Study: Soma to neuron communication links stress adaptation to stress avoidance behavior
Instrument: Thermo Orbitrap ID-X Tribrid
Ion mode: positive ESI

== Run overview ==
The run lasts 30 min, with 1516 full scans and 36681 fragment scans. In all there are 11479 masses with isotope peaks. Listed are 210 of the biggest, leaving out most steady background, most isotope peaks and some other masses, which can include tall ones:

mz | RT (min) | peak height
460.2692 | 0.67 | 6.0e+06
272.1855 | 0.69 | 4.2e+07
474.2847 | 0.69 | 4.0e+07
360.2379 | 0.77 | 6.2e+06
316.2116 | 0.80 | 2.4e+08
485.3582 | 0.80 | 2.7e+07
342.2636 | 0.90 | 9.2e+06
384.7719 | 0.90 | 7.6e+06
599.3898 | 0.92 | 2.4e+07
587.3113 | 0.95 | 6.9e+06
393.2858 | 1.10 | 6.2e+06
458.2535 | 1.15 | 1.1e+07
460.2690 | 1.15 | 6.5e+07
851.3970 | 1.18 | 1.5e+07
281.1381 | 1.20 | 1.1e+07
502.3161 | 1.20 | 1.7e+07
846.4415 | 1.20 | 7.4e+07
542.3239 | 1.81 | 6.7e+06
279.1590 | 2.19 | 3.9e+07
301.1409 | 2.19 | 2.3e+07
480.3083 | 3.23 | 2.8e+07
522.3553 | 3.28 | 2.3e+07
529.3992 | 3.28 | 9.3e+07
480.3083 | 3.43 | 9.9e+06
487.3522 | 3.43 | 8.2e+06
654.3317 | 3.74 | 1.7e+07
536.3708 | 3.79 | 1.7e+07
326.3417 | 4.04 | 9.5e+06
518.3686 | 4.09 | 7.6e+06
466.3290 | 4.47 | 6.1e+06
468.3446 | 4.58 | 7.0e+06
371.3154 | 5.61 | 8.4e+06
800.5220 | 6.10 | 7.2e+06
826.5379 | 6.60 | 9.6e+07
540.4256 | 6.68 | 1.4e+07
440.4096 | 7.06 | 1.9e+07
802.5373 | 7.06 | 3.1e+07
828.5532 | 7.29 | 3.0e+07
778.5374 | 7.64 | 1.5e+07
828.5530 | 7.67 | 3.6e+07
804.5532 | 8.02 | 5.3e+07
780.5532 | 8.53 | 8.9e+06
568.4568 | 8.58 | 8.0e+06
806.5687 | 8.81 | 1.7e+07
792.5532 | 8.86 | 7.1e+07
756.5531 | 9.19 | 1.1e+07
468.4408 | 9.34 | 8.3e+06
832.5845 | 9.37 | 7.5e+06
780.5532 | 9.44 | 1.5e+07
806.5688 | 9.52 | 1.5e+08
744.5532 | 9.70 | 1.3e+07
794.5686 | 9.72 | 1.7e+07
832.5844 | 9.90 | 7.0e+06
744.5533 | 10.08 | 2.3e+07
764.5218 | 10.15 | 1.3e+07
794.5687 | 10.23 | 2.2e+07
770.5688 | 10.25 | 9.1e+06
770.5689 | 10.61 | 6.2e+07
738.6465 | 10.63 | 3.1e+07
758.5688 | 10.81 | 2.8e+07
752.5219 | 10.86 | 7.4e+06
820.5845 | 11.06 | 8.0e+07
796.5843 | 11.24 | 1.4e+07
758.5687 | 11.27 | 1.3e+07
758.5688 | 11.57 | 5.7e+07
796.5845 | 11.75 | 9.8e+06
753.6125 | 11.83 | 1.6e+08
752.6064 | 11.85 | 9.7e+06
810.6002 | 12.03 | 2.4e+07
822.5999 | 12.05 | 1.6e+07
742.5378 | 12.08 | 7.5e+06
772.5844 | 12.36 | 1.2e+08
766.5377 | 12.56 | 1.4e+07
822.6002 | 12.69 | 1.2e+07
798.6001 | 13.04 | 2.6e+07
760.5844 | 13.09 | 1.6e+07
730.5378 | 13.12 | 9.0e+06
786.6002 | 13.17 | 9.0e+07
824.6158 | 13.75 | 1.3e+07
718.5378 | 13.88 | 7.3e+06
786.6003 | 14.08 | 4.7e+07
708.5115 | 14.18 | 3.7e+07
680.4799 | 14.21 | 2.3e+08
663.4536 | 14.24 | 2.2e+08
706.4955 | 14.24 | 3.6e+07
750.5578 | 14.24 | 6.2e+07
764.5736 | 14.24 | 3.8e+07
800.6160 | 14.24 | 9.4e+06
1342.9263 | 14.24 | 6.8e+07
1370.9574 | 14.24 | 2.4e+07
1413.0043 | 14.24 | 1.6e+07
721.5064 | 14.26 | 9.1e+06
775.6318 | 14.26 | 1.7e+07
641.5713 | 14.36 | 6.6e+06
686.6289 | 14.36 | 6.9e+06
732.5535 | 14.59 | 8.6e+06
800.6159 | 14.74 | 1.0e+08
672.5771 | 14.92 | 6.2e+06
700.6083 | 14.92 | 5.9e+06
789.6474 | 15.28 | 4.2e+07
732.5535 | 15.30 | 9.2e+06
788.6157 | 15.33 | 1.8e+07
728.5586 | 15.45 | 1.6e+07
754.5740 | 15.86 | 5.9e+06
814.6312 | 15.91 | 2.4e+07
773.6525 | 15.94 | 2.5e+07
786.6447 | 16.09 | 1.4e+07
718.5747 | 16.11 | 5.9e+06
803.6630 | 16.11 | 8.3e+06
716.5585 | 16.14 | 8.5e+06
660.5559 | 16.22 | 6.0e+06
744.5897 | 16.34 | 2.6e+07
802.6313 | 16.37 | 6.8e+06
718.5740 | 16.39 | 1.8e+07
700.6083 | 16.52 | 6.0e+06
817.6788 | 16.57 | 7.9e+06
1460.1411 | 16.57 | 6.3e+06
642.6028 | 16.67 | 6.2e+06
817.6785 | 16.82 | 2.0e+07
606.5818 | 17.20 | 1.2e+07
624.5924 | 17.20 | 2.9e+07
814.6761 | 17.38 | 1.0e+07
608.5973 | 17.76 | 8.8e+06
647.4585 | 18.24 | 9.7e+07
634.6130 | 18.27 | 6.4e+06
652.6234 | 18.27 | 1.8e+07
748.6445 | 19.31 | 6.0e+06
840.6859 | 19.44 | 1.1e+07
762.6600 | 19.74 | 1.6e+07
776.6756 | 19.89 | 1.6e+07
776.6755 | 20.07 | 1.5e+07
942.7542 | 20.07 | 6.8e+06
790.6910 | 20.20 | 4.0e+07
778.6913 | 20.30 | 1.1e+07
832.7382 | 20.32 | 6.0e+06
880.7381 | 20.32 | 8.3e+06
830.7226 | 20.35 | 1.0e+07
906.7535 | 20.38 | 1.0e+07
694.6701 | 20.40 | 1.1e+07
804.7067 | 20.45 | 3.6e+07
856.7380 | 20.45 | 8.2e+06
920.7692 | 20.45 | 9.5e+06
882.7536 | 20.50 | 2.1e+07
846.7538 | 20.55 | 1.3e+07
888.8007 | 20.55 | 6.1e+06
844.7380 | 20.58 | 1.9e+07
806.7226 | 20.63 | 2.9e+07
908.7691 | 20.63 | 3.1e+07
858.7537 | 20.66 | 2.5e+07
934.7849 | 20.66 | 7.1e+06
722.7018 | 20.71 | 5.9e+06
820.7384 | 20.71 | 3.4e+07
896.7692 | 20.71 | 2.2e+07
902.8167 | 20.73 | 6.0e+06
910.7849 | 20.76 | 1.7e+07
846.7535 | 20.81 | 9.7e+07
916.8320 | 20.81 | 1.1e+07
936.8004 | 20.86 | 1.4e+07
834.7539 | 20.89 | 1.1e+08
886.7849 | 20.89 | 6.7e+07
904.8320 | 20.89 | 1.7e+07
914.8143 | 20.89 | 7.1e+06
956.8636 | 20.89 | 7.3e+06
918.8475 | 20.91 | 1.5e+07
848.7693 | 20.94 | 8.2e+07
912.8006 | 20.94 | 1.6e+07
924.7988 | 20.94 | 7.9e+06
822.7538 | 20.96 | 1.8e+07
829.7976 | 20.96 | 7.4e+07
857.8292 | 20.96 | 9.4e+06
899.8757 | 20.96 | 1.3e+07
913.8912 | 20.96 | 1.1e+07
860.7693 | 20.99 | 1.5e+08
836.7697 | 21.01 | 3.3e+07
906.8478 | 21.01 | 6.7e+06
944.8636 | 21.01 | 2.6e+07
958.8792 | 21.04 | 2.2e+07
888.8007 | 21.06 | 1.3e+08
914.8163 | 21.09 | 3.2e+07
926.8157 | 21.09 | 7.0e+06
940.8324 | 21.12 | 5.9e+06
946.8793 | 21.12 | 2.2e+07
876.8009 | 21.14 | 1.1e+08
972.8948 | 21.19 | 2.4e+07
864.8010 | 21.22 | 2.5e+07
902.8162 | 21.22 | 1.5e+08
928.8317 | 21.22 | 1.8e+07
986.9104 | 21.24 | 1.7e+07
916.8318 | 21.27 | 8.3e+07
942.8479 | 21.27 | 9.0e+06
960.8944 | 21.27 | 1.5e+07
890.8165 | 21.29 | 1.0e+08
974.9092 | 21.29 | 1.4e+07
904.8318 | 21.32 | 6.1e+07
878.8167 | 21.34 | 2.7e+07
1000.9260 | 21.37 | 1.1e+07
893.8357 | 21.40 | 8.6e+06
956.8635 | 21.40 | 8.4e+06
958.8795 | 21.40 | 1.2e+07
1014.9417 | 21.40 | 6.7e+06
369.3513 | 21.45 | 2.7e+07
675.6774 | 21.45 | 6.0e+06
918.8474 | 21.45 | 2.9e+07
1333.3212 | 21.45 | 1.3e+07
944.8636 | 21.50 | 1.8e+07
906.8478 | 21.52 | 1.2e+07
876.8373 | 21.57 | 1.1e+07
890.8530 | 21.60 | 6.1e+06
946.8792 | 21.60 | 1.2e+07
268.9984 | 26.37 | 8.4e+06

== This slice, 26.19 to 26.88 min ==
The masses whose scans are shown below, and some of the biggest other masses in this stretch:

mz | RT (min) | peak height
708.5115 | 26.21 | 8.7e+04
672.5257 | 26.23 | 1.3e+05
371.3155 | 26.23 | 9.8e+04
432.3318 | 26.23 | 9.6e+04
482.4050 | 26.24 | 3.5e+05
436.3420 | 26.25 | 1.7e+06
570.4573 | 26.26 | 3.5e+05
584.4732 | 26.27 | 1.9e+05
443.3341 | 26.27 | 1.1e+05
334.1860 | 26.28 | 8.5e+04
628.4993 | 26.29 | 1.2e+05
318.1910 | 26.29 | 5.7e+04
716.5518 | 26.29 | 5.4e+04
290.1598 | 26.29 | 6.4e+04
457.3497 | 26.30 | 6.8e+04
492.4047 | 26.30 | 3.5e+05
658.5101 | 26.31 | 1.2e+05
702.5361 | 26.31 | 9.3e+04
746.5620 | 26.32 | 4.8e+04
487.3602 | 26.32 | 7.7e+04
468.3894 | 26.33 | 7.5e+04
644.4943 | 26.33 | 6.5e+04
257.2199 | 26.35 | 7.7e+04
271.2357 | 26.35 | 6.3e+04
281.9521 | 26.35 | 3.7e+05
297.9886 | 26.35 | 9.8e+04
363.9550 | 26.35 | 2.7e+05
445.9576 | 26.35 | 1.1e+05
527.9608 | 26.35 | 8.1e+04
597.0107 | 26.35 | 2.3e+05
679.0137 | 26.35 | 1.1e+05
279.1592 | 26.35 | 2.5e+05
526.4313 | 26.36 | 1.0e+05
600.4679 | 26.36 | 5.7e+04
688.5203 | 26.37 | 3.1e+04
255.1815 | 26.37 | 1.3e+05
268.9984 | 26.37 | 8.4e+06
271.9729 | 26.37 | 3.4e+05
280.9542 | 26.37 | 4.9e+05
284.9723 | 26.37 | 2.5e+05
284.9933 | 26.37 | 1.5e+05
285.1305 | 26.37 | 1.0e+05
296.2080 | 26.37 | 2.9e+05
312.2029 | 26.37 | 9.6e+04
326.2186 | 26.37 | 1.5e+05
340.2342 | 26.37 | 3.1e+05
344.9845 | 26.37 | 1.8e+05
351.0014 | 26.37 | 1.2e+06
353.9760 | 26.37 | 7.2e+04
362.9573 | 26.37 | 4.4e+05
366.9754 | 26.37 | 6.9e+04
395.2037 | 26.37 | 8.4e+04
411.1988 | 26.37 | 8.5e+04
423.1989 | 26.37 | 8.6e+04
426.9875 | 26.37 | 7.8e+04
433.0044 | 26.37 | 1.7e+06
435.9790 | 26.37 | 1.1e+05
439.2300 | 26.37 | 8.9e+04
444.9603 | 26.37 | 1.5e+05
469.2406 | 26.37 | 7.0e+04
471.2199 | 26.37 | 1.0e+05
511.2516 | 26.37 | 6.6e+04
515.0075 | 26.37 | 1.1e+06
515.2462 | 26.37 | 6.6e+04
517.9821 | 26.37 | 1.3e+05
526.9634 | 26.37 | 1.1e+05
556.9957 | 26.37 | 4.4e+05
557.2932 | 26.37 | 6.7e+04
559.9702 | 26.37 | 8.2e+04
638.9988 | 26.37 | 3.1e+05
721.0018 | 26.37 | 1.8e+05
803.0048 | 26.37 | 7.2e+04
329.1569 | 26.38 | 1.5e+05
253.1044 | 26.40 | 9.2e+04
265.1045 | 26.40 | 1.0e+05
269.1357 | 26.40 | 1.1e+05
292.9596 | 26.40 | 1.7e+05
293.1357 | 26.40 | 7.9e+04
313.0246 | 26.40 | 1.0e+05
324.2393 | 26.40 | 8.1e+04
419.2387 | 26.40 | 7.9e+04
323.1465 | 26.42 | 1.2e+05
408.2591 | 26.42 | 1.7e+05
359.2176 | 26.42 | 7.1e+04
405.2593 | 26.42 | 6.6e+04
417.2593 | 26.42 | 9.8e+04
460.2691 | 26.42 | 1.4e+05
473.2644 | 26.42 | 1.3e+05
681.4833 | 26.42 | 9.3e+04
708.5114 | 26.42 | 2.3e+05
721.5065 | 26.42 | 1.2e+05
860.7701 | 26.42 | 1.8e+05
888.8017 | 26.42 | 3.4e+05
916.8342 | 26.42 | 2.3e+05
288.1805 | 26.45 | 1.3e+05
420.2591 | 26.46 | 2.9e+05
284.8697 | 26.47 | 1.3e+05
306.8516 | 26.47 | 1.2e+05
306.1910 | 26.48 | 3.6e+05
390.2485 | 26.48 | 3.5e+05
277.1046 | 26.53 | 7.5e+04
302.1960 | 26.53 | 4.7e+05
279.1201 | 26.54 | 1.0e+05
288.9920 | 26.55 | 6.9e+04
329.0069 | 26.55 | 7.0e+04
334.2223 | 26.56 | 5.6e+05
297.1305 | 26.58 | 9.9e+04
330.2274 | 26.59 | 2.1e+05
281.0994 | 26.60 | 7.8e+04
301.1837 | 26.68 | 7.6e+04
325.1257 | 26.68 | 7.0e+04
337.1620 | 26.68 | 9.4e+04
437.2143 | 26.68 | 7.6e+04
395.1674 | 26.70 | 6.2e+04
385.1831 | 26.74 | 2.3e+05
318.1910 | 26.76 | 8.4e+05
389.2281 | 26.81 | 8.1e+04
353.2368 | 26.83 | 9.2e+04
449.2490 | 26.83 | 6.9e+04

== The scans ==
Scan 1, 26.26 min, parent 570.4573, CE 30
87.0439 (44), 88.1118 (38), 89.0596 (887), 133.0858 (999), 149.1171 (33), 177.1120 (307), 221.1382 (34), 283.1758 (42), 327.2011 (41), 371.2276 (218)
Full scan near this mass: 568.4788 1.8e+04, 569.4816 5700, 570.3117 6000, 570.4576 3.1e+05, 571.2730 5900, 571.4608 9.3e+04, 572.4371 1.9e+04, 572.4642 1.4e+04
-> C29H64NO9+; most likely C29H60O9 as [M+NH4]+. No structure assigned. (p = 0.96). Class: Organooxygen compounds.
Peaks: 371.2276 C16H35O9+ | 327.2011 C14H31O8+ | 177.1120 C8H17O4+ | 133.0858 C6H13O3+ | 89.0596 C4H9O2+ | 87.0439 C4H7O2+
Ranked candidates for C29H60O9 [M+NH4]+: CCCCCCCCCCCC(C)OCCOCCOCCOCCOCCOCCOCCOCCO, p=26% | CCCCCCCCCCCCCOCCOCCOCCOCCOCCOCCOCCOCCO, p=14% | CCCCCCCCCCC(CC)OCCOCCOCCOCCOCCOCCOCCOCCO (in silico), p=4% | CCCCCCC(CCCCCC)OCCOCCOCCOCCOCCOCCOCCOCCO (in silico), p=3% | not listed, p=53%

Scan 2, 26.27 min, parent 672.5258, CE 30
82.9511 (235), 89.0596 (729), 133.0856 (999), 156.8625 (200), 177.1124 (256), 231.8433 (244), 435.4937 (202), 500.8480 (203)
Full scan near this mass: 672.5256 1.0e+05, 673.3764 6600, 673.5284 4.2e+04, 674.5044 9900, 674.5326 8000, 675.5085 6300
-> C34H74NO11+; most likely C34H70O11 as [M+NH4]+. No structure assigned. (p = 0.80). Class: Organooxygen compounds.
Peaks: 177.1124 C8H17O4+ | 133.0856 C6H13O3+ | 89.0596 C4H9O2+
Ranked candidates for C34H70O11 [M+NH4]+: CCCCCCCCCCCCCCOCCOCCOCCOCCOCCOCCOCCOCCOCCOCCO, p=35% | not listed, p=65%

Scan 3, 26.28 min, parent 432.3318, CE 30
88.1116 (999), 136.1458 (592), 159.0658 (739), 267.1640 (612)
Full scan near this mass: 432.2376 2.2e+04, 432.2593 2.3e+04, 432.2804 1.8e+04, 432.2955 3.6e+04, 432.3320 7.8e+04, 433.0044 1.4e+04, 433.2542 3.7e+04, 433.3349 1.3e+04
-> Tentative composition C23H46NO6+. This scan alone may not settle the call. (p = 0.81) The spectrum may be mixed.
Peaks: 159.0658 C7H11O4+ | 88.1116 C5H14N+

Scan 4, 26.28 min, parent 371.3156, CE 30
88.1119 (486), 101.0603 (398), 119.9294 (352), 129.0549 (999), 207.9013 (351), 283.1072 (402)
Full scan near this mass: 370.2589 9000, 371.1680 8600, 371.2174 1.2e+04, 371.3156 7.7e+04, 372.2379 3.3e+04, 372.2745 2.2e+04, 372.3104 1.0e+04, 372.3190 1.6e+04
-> Ion formula C22H43O4+; adduct and structure open. This scan alone may not settle the call. Some main peaks are unassigned, so the spectrum may be mixed.

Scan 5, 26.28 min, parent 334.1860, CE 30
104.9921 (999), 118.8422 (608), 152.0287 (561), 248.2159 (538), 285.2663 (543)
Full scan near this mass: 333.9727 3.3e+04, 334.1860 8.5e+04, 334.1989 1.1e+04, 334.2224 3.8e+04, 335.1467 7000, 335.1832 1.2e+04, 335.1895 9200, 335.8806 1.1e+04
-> Ion formula C15H28NO7+; adduct and structure open. This scan alone may not settle the call. Some main peaks are unassigned, so the spectrum may be mixed. The spectrum may be mixed.

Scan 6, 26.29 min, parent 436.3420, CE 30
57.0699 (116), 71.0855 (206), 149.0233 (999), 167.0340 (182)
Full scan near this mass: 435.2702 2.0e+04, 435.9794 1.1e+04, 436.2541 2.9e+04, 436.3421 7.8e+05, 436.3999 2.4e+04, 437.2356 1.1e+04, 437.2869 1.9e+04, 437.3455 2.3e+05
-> C26H46NO4+; most likely C26H42O4 as [M+NH4]+. No structure assigned. (p = 0.93). Class: Benzene and substituted derivatives.
Peaks: 167.0340 C8H7O4+ | 149.0233 C8H5O3+ | 71.0855 C5H11+ | 57.0699 C4H9+
Ranked candidates for C26H42O4 [M+NH4]+: Dinonyl phthalate, CCCCCCCCCOC(=O)c1ccccc1C(=O)OCCCCCCCCC, p=11% | Octyl decyl phthalate, CCCCCCCCCCOC(=O)c1ccccc1C(=O)OCCCCCCCC, p=5% | 1-O-heptyl 2-O-undecyl benzene-1,2-dicarboxylate, CCCCCCCCCCCOC(=O)c1ccccc1C(=O)OCCCCCCC, p=4% | bis(2-ethylheptyl) benzene-1,2-dicarboxylate, CCCCCC(CC)COC(=O)c1ccccc1C(=O)OCC(CC)CCCCC, p=3% | not listed, p=77%

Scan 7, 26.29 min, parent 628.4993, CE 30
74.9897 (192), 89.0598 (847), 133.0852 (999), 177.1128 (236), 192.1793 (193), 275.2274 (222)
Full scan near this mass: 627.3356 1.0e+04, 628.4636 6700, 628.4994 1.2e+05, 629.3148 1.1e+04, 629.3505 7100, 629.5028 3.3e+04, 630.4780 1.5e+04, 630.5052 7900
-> Tentatively CCCCCCCCCCCCCCOCCOCCOCCOCCOCCOCCOCCOCCOCCO or a related isomer (C32H66O10, [M+NH4]+). (p = 0.63). Class: Organooxygen compounds.
Peaks: 177.1128 C8H17O4+ | 133.0852 C6H13O3+ | 89.0598 C4H9O2+

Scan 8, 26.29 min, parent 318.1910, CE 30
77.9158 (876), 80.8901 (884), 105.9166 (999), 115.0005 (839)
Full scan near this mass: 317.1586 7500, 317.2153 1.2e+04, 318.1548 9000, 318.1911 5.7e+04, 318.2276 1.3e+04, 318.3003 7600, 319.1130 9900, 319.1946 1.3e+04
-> Tentative composition C15H28NO6+. This scan alone may not settle the call. Some main peaks are unassigned, so the spectrum may be mixed.

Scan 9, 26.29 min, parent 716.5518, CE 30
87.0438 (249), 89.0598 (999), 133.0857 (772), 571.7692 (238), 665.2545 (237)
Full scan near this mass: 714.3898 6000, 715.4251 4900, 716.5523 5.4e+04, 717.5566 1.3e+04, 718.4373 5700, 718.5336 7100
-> C36H78NO12+; most likely C36H74O12 as [M+NH4]+. No structure assigned. (p = 0.72).
Peaks: 133.0857 C6H13O3+ | 89.0598 C4H9O2+ | 87.0438 C4H7O2+

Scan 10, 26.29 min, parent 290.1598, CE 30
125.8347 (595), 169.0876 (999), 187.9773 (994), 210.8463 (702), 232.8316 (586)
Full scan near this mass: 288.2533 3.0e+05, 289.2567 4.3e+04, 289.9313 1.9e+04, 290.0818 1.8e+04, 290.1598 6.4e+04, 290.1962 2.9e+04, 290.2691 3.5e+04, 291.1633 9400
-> Tentative composition C13H24NO6+. This scan alone may not settle the call. Some main peaks are unassigned, so the spectrum may be mixed. The spectrum may be mixed.

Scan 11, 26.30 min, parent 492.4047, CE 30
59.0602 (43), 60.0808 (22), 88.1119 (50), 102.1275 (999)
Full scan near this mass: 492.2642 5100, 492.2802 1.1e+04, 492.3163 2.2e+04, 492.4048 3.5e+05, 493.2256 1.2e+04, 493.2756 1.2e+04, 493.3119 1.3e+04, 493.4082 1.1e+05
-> Tentative composition C30H54NO4+. (p = 0.65).
Peaks: 102.1275 C6H16N+ | 88.1119 C5H14N+

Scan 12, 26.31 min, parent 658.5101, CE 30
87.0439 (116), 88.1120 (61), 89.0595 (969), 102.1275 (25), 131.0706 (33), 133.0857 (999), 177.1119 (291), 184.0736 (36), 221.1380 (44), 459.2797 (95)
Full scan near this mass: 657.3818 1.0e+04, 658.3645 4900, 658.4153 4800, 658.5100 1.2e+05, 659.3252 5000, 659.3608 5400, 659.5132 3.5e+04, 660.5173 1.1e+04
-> C33H72NO11+; most likely C33H68O11 as [M+NH4]+. No structure assigned. (p = 0.77).
Peaks: 459.2797 C20H43O11+ | 221.1380 C10H21O5+ | 177.1119 C8H17O4+ | 133.0857 C6H13O3+ | 89.0595 C4H9O2+ | 87.0439 C4H7O2+
Ranked candidates for C33H68O11 [M+NH4]+: C13-Alcohol-10-ethoxylate, CCCCCCCCCCCCCOCCOCCOCCOCCOCCOCCOCCOCCOCCOCCO, p=23% | CCCCCCCCCCCC(C)OCCOCCOCCOCCOCCOCCOCCOCCOCCOCCO, p=20% | CC(C)CCCCCCCCCCOCCOCCOCCOCCOCCOCCOCCOCCOCCOCCO, p=5% | not listed, p=52%

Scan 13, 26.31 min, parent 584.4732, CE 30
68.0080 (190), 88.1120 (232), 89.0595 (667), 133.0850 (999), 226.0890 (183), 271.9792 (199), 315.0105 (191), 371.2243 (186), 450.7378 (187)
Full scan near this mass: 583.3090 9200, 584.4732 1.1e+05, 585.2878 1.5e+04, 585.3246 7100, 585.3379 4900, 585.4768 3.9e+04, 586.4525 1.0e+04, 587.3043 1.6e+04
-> Tentative composition C30H66NO9+. This scan alone may not settle the call. (p = 0.81).
Peaks: 133.0850 C6H13O3+ | 89.0595 C4H9O2+

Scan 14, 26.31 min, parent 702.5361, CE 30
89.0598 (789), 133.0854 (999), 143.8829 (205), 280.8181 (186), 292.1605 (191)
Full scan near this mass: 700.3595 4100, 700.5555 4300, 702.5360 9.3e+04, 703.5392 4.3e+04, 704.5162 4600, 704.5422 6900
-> C35H76NO12+; most likely C35H72O12 as [M+NH4]+. No structure assigned. (p = 0.72).
Peaks: 133.0854 C6H13O3+ | 89.0598 C4H9O2+

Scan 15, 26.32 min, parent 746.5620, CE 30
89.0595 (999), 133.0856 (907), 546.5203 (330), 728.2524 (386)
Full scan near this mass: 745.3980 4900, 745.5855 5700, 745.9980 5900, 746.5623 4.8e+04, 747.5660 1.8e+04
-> C37H80NO13+; most likely C37H76O13 as [M+NH4]+. No structure assigned. (p = 0.72).
Peaks: 133.0856 C6H13O3+ | 89.0595 C4H9O2+
Ranked candidates for C37H76O13 [M+NH4]+: CCCCCCCCCCCCCOCCOCCOCCOCCOCCOCCOCCOCCOCCOCCOCCOCCO, p=18% | not listed, p=82%

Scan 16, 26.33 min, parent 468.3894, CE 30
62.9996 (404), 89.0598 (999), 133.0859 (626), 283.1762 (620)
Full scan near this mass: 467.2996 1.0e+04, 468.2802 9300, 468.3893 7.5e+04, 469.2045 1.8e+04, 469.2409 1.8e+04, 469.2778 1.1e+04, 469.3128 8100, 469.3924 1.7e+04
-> C24H54NO7+; most likely C24H50O7 as [M+NH4]+. No structure assigned. (p = 0.71). Class: Organooxygen compounds.
Ranked candidates for C24H50O7 [M+NH4]+: Hexaethylene glycol monododecyl ether, CCCCCCCCCCCCOCCOCCOCCOCCOCCOCCO, p=26% | not listed, p=74%

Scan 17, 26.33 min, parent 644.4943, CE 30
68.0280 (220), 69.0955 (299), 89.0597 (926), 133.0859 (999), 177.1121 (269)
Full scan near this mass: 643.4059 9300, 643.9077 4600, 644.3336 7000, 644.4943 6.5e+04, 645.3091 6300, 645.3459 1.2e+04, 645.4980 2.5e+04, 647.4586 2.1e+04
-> Tentatively CCCCCCCCCCCCOCCOCCOCCOCCOCCOCCOCCOCCOCCOCCO or a related isomer (C32H66O11, [M+NH4]+). (p = 0.52). Class: Organooxygen compounds.
Peaks: 177.1121 C8H17O4+ | 133.0859 C6H13O3+ | 89.0597 C4H9O2+

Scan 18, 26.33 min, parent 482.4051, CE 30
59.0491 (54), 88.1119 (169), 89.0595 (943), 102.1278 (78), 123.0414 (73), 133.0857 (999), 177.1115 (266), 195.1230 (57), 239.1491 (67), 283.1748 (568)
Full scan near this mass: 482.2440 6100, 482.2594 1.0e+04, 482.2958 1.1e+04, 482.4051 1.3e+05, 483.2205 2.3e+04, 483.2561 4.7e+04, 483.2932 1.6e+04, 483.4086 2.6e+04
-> C25H56NO7+; most likely C25H52O7 as [M+NH4]+. No structure assigned. (p = 0.90). Class: Organooxygen compounds.
Peaks: 283.1748 C12H27O7+ | 239.1491 C10H23O6+ | 195.1230 C8H19O5+ | 59.0491 C3H7O+
Ranked candidates for C25H52O7 [M+NH4]+: CCCCCCCCCCCCCOCCOCCOCCOCCOCCOCCO, p=28% | CCCCCCCCCCCC(C)OCCOCCOCCOCCOCCOCCO (in silico), p=6% | not listed, p=66%

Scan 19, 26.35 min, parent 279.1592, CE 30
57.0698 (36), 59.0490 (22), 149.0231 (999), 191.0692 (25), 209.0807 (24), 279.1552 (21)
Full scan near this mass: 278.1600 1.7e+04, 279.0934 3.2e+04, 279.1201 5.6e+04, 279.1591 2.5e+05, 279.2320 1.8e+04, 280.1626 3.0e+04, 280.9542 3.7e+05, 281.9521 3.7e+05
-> C16H23O4+; most likely C16H22O4 as [M+H]+. No structure assigned. (p = 0.93). Class: Benzene and substituted derivatives.
Peaks: 149.0231 C8H5O3+
Ranked candidates for C16H22O4 [M+H]+: 2-O-pentan-2-yl 1-O-propyl benzene-1,2-dicarboxylate, CCCOC(=O)c1ccccc1C(=O)OC(C)CCC, p=4% | Dibutyl phthalate, CCCCOC(=O)c1ccccc1C(=O)OCCCC, p=4% | Diisobutyl phthalate, CC(C)COC(=O)c1ccccc1C(=O)OCC(C)C, p=3% | not listed, p=89%

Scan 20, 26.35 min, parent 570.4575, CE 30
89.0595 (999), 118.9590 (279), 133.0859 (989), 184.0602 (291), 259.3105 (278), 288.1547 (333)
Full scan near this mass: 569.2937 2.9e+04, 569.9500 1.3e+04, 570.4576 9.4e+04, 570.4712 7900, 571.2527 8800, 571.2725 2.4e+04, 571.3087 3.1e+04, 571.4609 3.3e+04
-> Ion formula C29H64NO9+; adduct and structure open. (p = 0.95). Class: Organooxygen compounds. This scan alone may not settle the call.
Peaks: 184.0602 C8H10NO4+ | 133.0859 C6H13O3+ | 89.0595 C4H9O2+

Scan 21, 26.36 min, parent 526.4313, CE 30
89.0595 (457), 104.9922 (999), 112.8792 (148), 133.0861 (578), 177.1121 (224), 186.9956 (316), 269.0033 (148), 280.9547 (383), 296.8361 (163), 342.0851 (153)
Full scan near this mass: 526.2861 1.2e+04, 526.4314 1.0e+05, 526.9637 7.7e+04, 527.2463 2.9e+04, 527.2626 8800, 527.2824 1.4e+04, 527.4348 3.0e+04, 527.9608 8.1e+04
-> Tentative composition C27H60NO8+. Some main peaks are unassigned, so the spectrum may be mixed.

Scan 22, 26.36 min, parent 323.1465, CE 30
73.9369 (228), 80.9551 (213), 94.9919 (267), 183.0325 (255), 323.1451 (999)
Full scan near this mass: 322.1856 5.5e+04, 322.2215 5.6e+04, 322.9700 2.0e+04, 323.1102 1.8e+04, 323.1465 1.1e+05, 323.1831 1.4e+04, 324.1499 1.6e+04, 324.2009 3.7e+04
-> Tentative composition C15H24NaO6+. This ion alone may not settle the call.

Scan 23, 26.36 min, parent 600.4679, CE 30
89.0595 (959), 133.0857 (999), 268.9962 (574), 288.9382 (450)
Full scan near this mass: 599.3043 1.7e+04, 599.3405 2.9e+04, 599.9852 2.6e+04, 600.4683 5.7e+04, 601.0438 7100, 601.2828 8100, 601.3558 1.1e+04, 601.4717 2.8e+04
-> Tentatively Polidocanol, CCCCCCCCCCCCOCCOCCOCCOCCOCCOCCOCCOCCOCCO or a related isomer (C30H62O10, [M+NH4]+). (p = 0.67).
Peaks: 133.0857 C6H13O3+ | 89.0595 C4H9O2+
Ranked candidates for C30H62O10 [M+NH4]+: Polidocanol, CCCCCCCCCCCCOCCOCCOCCOCCOCCOCCOCCOCCOCCO, p=32% | CCCCCCOCCOCCOCCOCCOCCOCCOCCOCCOCCOCCCCCC, p=7% | CCCCCCCOCCOCCOCCOCCOCCOCCOCCOCCOCCOCCCCC, p=5% | not listed, p=56%

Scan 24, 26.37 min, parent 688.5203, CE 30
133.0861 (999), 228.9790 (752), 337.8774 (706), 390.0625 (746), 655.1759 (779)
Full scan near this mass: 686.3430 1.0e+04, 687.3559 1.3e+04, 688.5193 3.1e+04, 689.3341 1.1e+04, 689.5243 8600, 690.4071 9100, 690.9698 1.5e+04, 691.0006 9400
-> Ion formula C34H74NO12+; adduct and structure open. This scan alone may not settle the call. Some main peaks are unassigned, so the spectrum may be mixed.

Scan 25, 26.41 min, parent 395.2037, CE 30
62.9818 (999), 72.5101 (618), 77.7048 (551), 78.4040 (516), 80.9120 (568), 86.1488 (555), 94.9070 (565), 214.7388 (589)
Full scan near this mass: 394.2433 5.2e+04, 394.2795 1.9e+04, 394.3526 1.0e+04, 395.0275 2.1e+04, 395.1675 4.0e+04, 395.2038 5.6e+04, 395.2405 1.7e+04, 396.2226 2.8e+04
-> Tentative composition C19H32NaO7+. This ion alone may not settle the call. Some main peaks are unassigned, so the spectrum may be mixed. The spectrum may be mixed.

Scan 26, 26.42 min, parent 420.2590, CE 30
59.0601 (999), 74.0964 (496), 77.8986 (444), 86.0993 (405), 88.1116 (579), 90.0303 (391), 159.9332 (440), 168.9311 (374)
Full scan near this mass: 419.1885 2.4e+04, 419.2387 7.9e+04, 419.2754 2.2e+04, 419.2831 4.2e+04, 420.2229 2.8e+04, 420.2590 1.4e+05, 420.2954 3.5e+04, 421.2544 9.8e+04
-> Tentative composition C20H38NO8+. This scan alone may not settle the call. Some main peaks are unassigned, so the spectrum may be mixed.

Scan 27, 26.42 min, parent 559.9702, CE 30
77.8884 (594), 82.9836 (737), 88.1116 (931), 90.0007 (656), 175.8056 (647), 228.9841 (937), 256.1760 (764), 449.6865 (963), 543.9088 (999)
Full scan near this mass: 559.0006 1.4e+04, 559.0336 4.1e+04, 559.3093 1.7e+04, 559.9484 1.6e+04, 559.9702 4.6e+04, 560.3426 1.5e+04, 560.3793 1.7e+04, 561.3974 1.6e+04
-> Likely inorganic or metal-containing ion. (p = 0.65) The spectrum may be mixed.

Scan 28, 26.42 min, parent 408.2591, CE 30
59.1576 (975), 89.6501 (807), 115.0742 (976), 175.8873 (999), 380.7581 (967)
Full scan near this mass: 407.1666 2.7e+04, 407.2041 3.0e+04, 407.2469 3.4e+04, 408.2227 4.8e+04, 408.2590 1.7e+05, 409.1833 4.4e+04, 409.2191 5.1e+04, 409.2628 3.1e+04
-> Tentative composition C19H38NO8+. This scan alone may not settle the call. Some main peaks are unassigned, so the spectrum may be mixed.

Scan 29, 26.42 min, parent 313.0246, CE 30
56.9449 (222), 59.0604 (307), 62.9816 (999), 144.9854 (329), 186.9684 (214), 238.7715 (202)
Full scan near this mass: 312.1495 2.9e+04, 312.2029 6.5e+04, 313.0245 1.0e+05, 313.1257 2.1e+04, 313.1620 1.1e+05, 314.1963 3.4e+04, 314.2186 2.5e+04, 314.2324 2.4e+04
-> Likely inorganic or metal-containing ion. (p = 0.80) The spectrum may be mixed.

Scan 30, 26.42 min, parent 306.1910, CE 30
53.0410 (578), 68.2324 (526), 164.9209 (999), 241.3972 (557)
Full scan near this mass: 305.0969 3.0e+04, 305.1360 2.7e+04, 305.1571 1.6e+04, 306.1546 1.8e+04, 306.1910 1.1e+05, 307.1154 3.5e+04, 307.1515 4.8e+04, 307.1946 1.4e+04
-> Tentative composition C14H28NO6+. This ion alone may not settle the call. Some main peaks are unassigned, so the spectrum may be mixed.

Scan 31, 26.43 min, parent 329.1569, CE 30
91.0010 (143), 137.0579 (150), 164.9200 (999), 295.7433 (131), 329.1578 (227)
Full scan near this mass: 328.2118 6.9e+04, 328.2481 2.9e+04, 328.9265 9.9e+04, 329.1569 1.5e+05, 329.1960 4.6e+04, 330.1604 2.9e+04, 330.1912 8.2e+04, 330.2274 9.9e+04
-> Tentative composition C14H26NaO7+. This ion alone may not settle the call. Some main peaks are unassigned, so the spectrum may be mixed. The spectrum may be mixed.

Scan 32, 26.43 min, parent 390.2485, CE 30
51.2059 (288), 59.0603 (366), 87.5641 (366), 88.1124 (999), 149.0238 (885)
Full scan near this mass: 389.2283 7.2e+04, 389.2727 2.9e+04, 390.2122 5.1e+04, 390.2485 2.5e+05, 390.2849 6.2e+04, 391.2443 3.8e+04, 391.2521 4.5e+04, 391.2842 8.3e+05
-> Tentative composition C19H36NO7+. This scan alone may not settle the call. (p = 0.77).
Peaks: 149.0238 C8H5O3+ | 88.1124 C5H14N+

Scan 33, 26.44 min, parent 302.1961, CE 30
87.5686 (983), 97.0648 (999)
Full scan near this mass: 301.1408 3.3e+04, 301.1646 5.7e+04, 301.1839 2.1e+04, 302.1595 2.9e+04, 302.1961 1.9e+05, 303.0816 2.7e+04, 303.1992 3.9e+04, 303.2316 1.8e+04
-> C15H28NO5+; most likely C15H24O5 as [M+NH4]+. No structure assigned. This scan alone may not settle the call. (p = 0.91).
Peaks: 97.0648 C6H9O+

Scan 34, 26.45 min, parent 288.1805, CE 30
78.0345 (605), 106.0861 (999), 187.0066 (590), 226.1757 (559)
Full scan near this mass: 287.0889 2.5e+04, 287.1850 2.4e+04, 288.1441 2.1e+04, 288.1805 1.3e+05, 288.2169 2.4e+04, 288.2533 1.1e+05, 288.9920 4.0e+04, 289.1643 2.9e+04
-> Ion formula C14H26NO5+; adduct and structure open. (p = 0.92).
Peaks: 106.0861 C4H12NO2+ | 78.0345 C5H4N+

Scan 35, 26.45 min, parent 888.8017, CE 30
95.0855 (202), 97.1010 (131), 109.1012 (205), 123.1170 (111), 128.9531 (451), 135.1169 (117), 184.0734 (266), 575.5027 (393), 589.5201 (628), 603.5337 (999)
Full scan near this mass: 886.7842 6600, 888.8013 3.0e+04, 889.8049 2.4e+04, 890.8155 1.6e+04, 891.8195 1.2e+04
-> Level 3: TG 53:3 | C56H102O6 | [M+NH4]+.
Peaks: 603.5337 C39H71O4+ | 575.5027 C37H67O4+ | 135.1169 C10H15+ | 123.1170 C9H15+ | 109.1012 C8H13+ | 97.1010 C7H13+ | 95.0855 C7H11+

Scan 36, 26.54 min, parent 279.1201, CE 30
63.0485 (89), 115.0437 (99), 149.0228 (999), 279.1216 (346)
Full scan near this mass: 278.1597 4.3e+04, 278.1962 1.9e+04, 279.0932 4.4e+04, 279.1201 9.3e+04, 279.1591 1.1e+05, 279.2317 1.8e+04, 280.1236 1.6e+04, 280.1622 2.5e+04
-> C13H20NaO5+; most likely C13H20O5 as [M+Na]+. No structure assigned. This ion alone may not settle the call. (p = 0.90).
Peaks: 279.1216 precursor | 149.0228 C8H5O3+

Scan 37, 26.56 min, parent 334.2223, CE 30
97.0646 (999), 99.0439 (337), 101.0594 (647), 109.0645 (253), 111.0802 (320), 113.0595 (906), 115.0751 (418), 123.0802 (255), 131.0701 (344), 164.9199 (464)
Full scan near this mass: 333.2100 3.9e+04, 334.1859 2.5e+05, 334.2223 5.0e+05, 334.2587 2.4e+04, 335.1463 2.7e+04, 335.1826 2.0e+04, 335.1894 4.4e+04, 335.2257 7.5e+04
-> C16H32NO6+; most likely C16H28O6 as [M+NH4]+. No structure assigned. (p = 0.92).
Peaks: 131.0701 C6H11O3+ | 123.0802 C8H11O+ | 115.0751 C6H11O2+ | 113.0595 C6H9O2+ | 111.0802 C7H11O+ | 109.0645 C7H9O+ | 101.0594 C5H9O2+ | 99.0439 C5H7O2+ | 97.0646 C6H9O+

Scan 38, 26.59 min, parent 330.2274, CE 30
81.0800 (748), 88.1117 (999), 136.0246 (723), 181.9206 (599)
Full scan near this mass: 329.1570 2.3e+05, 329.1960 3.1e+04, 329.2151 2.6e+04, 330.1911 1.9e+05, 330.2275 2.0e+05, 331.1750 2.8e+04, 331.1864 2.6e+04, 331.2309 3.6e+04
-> Ion formula C17H32NO5+; adduct and structure open. (p = 1.00).
Peaks: 136.0246 C3H6NO5+ | 88.1117 C5H14N+
Ranked candidates for C17H28O5 [M+NH4]+: Arteether, CCOC1OC2OC3(C)CCC4C(C)CCC(C1C)C24OO3, p=26% | not listed, p=74%

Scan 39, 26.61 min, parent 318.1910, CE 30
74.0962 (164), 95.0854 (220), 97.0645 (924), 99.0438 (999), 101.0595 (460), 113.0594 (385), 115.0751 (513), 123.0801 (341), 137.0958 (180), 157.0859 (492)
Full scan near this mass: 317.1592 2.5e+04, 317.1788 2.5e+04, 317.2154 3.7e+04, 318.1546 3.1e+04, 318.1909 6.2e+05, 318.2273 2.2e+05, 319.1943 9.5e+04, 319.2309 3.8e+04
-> Ion formula C15H28NO6+; adduct and structure open. (p = 0.98).
Peaks: 157.0859 C8H13O3+ | 137.0958 C9H13O+ | 123.0801 C8H11O+ | 115.0751 C6H11O2+ | 113.0594 C6H9O2+ | 101.0595 C5H9O2+ | 99.0438 C5H7O2+ | 97.0645 C6H9O+ | 95.0854 C7H11+

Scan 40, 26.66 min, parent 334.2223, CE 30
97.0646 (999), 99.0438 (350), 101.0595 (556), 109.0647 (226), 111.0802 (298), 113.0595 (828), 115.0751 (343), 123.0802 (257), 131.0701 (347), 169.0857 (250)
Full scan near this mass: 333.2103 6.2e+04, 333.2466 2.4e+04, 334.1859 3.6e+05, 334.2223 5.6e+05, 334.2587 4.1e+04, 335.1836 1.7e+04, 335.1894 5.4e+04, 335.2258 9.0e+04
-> Ion formula C16H32NO6+; adduct and structure open. (p = 0.98).
Peaks: 169.0857 C9H13O3+ | 131.0701 C6H11O3+ | 123.0802 C8H11O+ | 115.0751 C6H11O2+ | 113.0595 C6H9O2+ | 111.0802 C7H11O+ | 109.0647 C7H9O+ | 101.0595 C5H9O2+ | 99.0438 C5H7O2+ | 97.0646 C6H9O+

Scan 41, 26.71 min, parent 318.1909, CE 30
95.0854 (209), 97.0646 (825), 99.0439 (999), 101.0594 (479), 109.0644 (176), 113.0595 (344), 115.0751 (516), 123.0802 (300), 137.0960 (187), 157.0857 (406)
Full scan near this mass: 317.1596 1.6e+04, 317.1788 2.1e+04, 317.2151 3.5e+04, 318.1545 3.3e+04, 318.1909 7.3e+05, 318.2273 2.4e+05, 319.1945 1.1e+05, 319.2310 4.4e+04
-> Ion formula C15H28NO6+; adduct and structure open. (p = 0.94).
Peaks: 157.0857 C8H13O3+ | 137.0960 C9H13O+ | 123.0802 C8H11O+ | 115.0751 C6H11O2+ | 113.0595 C6H9O2+ | 109.0644 C7H9O+ | 101.0594 C5H9O2+ | 99.0439 C5H7O2+ | 97.0646 C6H9O+ | 95.0854 C7H11+

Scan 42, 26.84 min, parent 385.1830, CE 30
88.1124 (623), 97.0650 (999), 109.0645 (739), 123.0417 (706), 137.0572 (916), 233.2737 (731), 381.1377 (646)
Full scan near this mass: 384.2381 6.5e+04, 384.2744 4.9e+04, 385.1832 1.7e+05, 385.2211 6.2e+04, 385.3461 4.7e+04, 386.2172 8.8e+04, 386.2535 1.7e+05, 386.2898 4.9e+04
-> C17H30NaO8+; most likely C17H30O8 as [M+Na]+. No structure assigned. This ion alone may not settle the call. (p = 0.90).
Peaks: 137.0572 C6H10NaO2+ | 123.0417 C5H8NaO2+ | 109.0645 C7H9O+ | 97.0650 C6H9O+

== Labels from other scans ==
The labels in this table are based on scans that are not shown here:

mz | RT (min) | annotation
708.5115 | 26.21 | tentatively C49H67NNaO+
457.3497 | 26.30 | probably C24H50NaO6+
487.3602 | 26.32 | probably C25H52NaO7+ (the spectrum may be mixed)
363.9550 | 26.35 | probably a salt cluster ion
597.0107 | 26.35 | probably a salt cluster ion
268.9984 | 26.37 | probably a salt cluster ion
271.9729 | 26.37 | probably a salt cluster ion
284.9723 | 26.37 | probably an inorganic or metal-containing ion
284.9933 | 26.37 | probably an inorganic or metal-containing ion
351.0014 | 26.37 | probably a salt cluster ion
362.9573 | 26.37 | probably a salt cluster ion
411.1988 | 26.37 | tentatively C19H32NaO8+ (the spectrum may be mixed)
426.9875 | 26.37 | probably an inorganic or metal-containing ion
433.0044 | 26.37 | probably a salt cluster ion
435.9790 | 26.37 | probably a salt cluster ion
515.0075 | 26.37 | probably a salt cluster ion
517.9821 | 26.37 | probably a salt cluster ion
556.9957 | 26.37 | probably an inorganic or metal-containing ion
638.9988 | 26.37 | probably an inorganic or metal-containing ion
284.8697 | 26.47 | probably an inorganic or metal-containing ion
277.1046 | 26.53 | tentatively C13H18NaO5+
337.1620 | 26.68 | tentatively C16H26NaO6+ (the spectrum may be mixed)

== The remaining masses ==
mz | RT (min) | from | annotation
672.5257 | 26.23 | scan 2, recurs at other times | probably C34H70O11 [M+NH4]+ (perhaps background, or a peak's tail)
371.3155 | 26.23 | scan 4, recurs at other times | probably C22H43O4+ (the spectrum may be mixed) (perhaps background, or a peak's tail)
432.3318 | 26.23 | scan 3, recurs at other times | tentatively C23H46NO6+ (the spectrum may be mixed) (perhaps background, or a peak's tail)
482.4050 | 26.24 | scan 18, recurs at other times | probably C25H52O7 [M+NH4]+ (perhaps background, or a peak's tail)
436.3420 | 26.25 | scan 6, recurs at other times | probably C26H42O4 [M+NH4]+ (perhaps background, or a peak's tail)
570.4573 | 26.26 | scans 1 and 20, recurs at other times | probably C29H60O9 [M+NH4]+ (perhaps background, or a peak's tail)
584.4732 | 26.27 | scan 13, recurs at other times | tentatively C30H66NO9+ (perhaps background, or a peak's tail)
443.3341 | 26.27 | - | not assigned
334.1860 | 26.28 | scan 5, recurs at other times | probably C15H28NO7+ (the spectrum may be mixed) (perhaps background, or a peak's tail)
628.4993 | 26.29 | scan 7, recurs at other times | tentatively CCCCCCCCCCCCCCOCCOCCOCCOCCOCCOCCOCCOCCOCCO or an isomer, C32H66O10 [M+NH4]+, usually a lab contaminant (perhaps background, or a peak's tail)
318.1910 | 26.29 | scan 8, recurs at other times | tentatively C15H28NO6+ (the spectrum may be mixed) (perhaps background, or a peak's tail)
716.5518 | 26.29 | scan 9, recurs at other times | probably C36H74O12 [M+NH4]+ (perhaps background, or a peak's tail)
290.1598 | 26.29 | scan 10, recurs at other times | tentatively C13H24NO6+ (the spectrum may be mixed) (perhaps background, or a peak's tail)
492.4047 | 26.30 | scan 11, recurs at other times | tentatively C30H54NO4+ (perhaps background, or a peak's tail)
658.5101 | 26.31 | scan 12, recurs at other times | probably C33H68O11 [M+NH4]+ (perhaps background, or a peak's tail)
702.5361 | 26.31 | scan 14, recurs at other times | probably C35H72O12 [M+NH4]+ (perhaps background, or a peak's tail)
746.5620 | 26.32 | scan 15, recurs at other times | probably C37H76O13 [M+NH4]+ (perhaps background, or a peak's tail)
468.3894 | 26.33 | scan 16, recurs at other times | probably C24H50O7 [M+NH4]+ (perhaps background, or a peak's tail)
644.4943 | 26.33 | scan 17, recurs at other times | tentatively CCCCCCCCCCCCOCCOCCOCCOCCOCCOCCOCCOCCOCCOCCO or an isomer, C32H66O11 [M+NH4]+, usually a lab contaminant (perhaps background, or a peak's tail)
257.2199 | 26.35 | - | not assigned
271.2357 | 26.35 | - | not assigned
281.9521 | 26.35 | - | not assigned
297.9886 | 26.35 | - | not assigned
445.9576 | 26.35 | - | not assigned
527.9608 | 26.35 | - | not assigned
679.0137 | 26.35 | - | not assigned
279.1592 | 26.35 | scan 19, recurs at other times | probably C16H22O4 [M+H]+ (perhaps background, or a peak's tail)
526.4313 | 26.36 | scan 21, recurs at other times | tentatively C27H60NO8+ (the spectrum may be mixed) (perhaps background, or a peak's tail)
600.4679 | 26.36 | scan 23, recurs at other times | tentatively Polidocanol or an isomer, C30H62O10 [M+NH4]+, usually a lab contaminant (perhaps background, or a peak's tail)
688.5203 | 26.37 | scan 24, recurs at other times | probably C34H74NO12+ (the spectrum may be mixed) (perhaps background, or a peak's tail)
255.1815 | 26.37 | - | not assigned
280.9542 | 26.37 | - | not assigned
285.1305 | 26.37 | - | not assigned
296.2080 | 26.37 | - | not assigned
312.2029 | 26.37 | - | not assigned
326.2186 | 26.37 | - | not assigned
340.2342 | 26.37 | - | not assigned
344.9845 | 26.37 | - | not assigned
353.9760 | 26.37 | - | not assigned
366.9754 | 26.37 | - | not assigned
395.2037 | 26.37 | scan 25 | tentatively C19H32NaO7+ (the spectrum may be mixed)
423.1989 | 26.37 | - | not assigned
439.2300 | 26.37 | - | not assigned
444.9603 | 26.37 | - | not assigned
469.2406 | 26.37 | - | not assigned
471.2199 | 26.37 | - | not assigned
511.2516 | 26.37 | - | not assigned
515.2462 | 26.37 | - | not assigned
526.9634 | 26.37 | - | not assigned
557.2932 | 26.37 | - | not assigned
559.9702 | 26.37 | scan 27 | probably an inorganic or metal-containing ion
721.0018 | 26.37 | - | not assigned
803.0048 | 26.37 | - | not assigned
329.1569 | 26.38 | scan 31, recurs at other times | tentatively C14H26NaO7+ (the spectrum may be mixed) (perhaps background, or a peak's tail)
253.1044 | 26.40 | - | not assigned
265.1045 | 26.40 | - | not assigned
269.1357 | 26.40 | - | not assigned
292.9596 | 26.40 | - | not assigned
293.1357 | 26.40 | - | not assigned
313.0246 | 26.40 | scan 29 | probably an inorganic or metal-containing ion
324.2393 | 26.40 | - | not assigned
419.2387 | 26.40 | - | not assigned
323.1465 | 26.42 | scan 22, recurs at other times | tentatively C15H24NaO6+ (perhaps background, or a peak's tail)
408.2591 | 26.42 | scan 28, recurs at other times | tentatively C19H38NO8+ (the spectrum may be mixed) (perhaps background, or a peak's tail)
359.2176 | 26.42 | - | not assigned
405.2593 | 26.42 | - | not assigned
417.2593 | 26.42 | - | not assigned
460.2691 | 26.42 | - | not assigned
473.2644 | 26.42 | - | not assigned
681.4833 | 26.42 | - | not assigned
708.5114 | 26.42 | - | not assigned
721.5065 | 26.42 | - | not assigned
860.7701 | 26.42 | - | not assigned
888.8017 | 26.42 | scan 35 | TG 53:3, C56H102O6 [M+NH4]+
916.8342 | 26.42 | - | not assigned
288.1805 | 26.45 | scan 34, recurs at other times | C14H26NO5+ (perhaps background, or a peak's tail)
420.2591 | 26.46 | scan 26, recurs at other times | tentatively C20H38NO8+ (the spectrum may be mixed) (perhaps background, or a peak's tail)
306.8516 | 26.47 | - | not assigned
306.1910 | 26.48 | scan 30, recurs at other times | tentatively C14H28NO6+ (the spectrum may be mixed) (perhaps background, or a peak's tail)
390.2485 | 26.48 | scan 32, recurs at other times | tentatively C19H36NO7+ (perhaps background, or a peak's tail)
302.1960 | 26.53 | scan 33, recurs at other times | probably C15H24O5 [M+NH4]+ (perhaps background, or a peak's tail)
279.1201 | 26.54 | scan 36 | probably C13H20O5 [M+Na]+
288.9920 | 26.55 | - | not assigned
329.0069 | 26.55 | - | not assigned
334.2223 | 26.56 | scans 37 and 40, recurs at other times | probably C16H28O6 [M+NH4]+ (perhaps background, or a peak's tail)
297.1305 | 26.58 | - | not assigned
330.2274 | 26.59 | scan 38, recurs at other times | C17H32NO5+ (perhaps background, or a peak's tail)
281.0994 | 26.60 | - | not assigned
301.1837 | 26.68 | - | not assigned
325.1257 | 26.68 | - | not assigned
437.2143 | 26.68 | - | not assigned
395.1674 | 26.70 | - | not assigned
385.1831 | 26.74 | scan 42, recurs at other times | probably C17H30O8 [M+Na]+ (perhaps background, or a peak's tail)
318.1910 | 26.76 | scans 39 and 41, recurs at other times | C15H28NO6+ (perhaps background, or a peak's tail)
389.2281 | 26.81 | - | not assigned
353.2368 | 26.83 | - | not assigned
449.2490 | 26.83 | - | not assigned